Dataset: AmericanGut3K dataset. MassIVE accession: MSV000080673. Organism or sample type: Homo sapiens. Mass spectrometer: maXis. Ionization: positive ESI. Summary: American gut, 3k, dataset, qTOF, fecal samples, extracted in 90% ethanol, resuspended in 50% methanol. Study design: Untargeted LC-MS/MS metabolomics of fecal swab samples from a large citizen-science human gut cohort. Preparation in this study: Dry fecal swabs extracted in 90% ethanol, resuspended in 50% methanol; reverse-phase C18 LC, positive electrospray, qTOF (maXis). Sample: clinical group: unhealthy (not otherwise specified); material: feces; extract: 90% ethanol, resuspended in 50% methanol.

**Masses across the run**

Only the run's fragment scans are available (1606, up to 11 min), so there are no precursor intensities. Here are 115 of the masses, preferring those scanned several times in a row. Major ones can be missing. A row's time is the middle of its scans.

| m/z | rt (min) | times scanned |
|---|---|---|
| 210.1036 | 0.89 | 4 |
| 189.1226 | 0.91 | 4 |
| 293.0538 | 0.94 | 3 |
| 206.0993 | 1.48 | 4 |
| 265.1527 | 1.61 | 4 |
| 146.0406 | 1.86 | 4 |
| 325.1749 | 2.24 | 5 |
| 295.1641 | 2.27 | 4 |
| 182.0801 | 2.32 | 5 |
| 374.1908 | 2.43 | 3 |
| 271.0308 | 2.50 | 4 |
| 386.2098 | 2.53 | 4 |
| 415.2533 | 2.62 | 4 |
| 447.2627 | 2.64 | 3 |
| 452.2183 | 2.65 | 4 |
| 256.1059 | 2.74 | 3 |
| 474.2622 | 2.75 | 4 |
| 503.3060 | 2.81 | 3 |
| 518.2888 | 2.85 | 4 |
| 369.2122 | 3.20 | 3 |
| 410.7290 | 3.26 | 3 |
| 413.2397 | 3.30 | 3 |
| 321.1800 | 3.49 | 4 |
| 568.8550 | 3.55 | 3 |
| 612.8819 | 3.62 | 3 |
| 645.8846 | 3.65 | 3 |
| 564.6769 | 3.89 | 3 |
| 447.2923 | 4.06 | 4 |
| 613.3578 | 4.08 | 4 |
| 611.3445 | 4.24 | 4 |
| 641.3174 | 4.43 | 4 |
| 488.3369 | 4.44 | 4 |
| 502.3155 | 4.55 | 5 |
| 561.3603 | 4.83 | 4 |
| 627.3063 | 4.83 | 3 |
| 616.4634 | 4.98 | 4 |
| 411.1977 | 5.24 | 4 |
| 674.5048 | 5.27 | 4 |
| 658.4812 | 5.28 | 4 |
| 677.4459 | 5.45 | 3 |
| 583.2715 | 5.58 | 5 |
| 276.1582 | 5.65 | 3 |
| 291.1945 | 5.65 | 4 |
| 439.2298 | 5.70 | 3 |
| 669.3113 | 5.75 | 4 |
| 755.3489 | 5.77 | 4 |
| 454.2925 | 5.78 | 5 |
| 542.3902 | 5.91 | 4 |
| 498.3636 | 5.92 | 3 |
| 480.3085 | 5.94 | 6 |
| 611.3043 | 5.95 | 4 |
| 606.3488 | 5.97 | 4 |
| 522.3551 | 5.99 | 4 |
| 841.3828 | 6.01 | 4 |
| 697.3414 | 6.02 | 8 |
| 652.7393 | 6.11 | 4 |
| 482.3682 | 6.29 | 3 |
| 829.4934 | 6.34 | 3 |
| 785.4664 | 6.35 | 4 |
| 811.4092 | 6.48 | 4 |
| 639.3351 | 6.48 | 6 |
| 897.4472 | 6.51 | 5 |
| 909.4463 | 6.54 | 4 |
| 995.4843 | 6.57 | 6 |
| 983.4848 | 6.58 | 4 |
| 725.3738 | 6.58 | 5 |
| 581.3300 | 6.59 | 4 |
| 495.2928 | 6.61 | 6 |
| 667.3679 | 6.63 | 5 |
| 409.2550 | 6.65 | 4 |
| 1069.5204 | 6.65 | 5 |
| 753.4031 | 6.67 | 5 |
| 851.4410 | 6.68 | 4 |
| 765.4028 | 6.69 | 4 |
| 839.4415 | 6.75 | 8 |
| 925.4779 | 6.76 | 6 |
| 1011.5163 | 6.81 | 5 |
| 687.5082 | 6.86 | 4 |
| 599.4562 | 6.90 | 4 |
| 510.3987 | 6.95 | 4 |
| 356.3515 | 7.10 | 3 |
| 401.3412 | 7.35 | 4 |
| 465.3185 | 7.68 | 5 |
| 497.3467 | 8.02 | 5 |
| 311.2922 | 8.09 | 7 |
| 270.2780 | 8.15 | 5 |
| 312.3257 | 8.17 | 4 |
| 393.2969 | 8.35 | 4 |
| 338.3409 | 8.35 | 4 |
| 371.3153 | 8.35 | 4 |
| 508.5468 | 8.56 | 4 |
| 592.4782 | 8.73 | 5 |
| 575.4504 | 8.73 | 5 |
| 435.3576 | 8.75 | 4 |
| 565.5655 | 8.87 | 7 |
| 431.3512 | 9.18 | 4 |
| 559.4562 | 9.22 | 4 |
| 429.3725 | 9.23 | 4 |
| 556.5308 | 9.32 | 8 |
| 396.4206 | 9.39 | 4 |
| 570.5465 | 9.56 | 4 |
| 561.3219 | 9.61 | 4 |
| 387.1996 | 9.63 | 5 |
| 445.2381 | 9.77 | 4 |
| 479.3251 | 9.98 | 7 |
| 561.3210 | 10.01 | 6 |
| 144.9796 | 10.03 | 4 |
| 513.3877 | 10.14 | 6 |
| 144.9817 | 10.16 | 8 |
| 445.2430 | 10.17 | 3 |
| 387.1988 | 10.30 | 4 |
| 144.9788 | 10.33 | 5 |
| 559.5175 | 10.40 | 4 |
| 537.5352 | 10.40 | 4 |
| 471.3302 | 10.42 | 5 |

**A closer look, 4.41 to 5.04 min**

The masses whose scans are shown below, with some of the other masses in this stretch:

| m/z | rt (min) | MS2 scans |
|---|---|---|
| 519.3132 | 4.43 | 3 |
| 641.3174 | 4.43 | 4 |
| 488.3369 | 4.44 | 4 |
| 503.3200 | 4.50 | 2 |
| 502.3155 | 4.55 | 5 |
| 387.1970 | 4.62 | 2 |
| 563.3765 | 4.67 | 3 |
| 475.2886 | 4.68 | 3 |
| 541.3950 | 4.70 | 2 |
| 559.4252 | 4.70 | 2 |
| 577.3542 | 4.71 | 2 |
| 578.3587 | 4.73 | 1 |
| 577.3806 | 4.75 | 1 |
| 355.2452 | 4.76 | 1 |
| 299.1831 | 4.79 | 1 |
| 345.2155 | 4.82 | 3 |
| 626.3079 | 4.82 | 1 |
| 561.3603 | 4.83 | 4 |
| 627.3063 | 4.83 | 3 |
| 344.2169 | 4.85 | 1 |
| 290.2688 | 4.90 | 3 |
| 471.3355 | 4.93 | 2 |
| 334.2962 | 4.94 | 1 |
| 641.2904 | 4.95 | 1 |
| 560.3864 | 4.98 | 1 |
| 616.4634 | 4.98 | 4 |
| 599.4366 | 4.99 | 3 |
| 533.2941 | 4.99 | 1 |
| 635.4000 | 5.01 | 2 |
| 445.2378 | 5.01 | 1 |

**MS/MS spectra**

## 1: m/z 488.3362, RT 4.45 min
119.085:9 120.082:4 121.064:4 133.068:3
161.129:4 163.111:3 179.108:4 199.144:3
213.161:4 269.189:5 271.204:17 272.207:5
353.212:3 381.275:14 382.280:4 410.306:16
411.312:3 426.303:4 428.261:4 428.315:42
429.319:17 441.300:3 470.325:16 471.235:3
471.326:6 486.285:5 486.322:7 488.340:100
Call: Mass differences fit H2O to 470.325, C2H4O2 to 428.315. Fragments with one fitting formula: 119.085 C9H11+. Formula: undetermined. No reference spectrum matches.

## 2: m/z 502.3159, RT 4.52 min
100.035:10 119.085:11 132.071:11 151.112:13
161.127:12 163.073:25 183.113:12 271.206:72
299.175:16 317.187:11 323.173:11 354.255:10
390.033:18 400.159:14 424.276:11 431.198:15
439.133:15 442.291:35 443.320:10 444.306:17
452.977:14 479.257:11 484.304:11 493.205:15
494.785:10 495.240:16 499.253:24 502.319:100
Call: Mass differences fit H2O to 484.304. Fragments with one fitting formula: 151.112 C10H15O+, 119.085 C9H11+. Formula: undetermined. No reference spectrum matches.

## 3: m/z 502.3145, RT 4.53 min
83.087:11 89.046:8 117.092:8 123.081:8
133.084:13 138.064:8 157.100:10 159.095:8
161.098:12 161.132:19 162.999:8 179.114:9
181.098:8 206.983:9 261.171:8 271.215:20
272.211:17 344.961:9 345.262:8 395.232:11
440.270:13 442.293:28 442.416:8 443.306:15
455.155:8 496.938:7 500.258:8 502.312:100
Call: Best ion formula, uncertain: C27H45NNaO6+. This scan alone may not settle the call.

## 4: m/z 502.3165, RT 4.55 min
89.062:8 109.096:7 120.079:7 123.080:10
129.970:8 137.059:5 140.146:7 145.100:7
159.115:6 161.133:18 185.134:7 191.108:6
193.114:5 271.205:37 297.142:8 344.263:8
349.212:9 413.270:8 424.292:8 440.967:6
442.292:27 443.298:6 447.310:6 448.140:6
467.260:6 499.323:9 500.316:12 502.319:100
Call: Fragments with one fitting formula: 161.133 C12H17+, 145.100 C11H13+. Formula: undetermined. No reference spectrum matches.

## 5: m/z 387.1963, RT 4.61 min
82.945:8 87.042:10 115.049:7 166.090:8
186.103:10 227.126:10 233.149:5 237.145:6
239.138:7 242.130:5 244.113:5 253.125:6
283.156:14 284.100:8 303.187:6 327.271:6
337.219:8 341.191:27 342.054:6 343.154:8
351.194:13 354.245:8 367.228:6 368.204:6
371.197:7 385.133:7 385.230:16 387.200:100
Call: Mass differences fit CH2O2 to 341.191. Fragments with one fitting formula: 115.049 C4H7N2O2+. Formula: undetermined. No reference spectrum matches.

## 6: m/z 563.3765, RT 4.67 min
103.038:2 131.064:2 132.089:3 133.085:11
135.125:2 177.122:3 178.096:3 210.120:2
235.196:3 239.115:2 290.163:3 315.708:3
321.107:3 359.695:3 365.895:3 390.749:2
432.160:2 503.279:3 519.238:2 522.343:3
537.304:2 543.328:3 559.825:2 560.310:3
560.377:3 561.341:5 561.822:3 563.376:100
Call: Ion formula C27H56NaO10+; adduct and structure open. Another ion of the same compound would help confirm this.

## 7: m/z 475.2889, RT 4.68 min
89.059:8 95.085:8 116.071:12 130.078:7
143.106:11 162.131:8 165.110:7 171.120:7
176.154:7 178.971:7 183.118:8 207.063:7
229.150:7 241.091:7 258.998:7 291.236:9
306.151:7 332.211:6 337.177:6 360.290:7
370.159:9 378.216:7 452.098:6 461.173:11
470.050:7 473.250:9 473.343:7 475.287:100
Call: Best ion formula, uncertain: C28H43O4S+. This scan alone may not settle the call.

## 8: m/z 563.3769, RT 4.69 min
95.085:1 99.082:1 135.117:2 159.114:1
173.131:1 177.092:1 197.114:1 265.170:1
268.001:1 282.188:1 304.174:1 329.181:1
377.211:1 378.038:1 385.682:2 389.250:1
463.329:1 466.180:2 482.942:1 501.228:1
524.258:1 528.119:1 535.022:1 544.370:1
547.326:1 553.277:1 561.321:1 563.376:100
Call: Best ion formula, uncertain: C27H56NaO10+. Another ion of the same compound would help confirm this.

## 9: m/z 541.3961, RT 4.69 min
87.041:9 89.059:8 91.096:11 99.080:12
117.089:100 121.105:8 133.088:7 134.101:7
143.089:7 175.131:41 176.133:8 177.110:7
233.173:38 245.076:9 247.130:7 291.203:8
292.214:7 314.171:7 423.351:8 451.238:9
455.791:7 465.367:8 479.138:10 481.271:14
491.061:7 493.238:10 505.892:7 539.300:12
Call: Ion formula C27H57O10+; adduct and structure open. Some main peaks are unassigned, so the spectrum may be mixed.

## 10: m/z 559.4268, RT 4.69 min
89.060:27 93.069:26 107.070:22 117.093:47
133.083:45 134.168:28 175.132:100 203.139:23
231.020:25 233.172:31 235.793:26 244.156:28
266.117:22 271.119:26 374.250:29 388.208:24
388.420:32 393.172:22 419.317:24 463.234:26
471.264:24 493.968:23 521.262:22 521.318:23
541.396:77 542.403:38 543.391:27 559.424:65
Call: Fragments with one fitting formula: 107.070 C4H11O3+, 93.069 C7H9+, 89.060 C4H9O2+. Formula: undetermined. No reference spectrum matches.

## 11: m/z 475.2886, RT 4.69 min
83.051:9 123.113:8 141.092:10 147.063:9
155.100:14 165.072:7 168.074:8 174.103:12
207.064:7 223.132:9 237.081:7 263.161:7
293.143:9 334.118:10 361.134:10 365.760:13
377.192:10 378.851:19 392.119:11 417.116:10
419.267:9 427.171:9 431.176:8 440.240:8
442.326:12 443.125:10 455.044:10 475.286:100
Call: Best ion formula, uncertain: C28H43O4S+. This scan alone may not settle the call.

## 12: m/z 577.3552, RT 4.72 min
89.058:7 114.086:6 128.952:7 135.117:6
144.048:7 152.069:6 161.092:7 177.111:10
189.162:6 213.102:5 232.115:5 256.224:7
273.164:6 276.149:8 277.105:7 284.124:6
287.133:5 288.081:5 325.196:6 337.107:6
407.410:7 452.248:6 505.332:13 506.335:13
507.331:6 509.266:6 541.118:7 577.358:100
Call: Best ion formula, uncertain: C27H54NaO11+. Another ion of the same compound would help confirm this.

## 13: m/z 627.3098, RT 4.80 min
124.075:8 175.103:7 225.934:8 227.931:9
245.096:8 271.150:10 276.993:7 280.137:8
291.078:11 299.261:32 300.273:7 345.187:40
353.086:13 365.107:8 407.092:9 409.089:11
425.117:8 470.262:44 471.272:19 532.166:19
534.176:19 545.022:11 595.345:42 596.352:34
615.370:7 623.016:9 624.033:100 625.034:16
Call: Formula: undetermined. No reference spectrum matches.

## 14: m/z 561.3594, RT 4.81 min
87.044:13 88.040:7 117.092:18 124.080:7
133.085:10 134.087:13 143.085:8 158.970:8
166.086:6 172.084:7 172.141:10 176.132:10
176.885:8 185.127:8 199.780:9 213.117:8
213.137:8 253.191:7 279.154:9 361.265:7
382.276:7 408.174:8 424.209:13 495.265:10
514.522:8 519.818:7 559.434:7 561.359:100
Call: Best ion formula, uncertain: C27H54NaO10+. Another ion of the same compound would help confirm this.

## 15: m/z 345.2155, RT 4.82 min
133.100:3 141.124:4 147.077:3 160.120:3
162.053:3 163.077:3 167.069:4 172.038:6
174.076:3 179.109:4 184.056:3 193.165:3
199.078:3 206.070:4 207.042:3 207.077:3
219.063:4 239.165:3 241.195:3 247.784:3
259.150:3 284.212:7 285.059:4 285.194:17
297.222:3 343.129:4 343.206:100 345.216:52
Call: Best ion formula, uncertain: C20H29N2O3+. This scan alone may not settle the call. Some main peaks are unassigned, so the spectrum may be mixed.

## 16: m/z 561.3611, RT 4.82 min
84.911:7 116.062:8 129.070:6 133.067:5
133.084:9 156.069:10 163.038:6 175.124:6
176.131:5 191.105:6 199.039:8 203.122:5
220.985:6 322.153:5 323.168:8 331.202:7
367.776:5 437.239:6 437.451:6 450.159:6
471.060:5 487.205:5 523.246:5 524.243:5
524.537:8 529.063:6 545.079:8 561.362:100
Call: Best ion formula, uncertain: C27H54NaO10+. Another ion of the same compound would help confirm this.

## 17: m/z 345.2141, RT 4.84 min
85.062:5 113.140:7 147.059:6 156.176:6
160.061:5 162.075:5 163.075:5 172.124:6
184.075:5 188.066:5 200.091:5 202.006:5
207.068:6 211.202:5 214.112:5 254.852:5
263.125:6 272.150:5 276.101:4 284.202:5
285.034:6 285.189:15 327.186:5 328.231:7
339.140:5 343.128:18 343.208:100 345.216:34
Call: Best ion formula, uncertain: C15H29N4O5+. This spectrum alone may not be enough to confirm it. Some main peaks are unassigned, so the spectrum may be mixed.

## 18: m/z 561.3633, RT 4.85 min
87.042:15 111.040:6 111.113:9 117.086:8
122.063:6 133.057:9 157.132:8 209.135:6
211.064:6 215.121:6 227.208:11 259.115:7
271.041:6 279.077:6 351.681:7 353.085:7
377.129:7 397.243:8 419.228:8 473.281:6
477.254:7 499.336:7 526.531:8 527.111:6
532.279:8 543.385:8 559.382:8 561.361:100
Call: Best ion formula, uncertain: C27H54NaO10+. Another ion of the same compound would help confirm this.

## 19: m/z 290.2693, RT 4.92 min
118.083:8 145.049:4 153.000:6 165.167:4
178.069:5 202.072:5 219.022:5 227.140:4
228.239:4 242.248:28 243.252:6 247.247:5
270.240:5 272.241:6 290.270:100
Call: Best ion formula, uncertain: C16H36NO3+.

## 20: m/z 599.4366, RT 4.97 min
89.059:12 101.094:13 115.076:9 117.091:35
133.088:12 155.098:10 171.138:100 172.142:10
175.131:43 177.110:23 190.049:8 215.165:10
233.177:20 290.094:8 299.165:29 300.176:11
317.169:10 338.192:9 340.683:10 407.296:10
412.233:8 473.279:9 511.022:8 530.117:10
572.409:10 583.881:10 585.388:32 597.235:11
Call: Best ion formula, uncertain: C30H63O11+. Confidence 0.60.
Assigned peaks: 89.059 C4H9O2+; 117.091 C6H13O2+; 171.138 C10H19O2+; 175.131 C9H19O3+; 299.165 C19H23O3+
Chance of each structure for C30H62O11 [M+H]+: PPG (10), CC(O)COC(C)COC(C)COC(C)COC(C)COC(C)COC(C)COC(C)COC(C)COC(C)CO (21%); CC(O)COC(C)COC(C)COC(C)COC(C)COCC(C)OCC(C)OCC(C)OCC(C)OCC(C)O (7%); CCCCCCCCCCOCCOCCOCCOCCOCCOCCOCCOCCOCCOCCO (3%); other (69%)

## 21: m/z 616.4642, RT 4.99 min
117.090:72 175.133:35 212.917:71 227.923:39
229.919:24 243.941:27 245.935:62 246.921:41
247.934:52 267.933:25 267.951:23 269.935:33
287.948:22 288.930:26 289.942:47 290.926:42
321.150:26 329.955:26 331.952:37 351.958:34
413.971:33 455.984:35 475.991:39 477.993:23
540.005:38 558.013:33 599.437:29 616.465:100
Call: Best ion formula, uncertain: C30H66NO11+. This scan alone may not settle the call. Some main peaks are unassigned, so the spectrum may be mixed.

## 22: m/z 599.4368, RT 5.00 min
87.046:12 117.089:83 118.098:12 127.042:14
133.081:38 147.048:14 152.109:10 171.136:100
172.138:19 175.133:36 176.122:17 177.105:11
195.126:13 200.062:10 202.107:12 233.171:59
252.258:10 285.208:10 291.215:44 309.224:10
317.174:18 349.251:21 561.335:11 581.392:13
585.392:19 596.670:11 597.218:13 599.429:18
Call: Ion formula C30H63O11+; adduct and structure open. This scan alone may not settle the call. Some main peaks are unassigned, so the spectrum may be mixed.

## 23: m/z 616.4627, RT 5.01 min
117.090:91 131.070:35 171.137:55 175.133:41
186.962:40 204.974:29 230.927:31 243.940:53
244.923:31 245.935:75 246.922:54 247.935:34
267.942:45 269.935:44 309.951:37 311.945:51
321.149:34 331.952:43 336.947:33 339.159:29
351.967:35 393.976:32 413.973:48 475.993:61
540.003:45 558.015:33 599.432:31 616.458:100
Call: Best ion formula, uncertain: C30H66NO11+. This scan alone may not settle the call. Some main peaks are unassigned, so the spectrum may be mixed.

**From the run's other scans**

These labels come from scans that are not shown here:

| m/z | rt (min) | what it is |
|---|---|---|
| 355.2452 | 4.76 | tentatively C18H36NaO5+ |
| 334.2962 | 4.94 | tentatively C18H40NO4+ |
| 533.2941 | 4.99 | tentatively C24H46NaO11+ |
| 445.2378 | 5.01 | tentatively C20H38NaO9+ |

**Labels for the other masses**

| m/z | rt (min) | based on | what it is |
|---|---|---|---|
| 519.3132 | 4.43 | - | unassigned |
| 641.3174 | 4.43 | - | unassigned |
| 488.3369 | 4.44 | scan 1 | unassigned |
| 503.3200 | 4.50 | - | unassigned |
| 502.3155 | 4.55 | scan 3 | tentatively C27H45NNaO6+ |
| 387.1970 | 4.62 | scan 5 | unassigned |
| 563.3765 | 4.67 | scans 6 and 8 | probably C27H56NaO10+ |
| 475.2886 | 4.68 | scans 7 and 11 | tentatively C28H43O4S+ |
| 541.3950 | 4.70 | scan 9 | probably C27H57O10+ (the spectrum may be mixed) |
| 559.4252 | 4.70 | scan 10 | unassigned |
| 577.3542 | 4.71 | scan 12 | tentatively C27H54NaO11+ |
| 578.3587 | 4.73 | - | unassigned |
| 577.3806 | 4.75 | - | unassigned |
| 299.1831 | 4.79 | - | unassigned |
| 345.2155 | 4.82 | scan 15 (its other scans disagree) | tentatively C20H29N2O3+ (the spectrum may be mixed) |
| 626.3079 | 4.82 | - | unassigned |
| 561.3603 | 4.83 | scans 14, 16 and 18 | tentatively C27H54NaO10+ |
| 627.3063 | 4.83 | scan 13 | unassigned |
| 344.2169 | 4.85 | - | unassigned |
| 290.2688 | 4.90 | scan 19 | tentatively C16H36NO3+ |
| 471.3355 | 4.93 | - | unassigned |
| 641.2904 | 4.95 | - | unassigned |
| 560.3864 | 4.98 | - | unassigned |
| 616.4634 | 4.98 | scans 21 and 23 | tentatively C30H66NO11+ (the spectrum may be mixed) |
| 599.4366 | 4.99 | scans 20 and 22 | tentatively C30H63O11+ |
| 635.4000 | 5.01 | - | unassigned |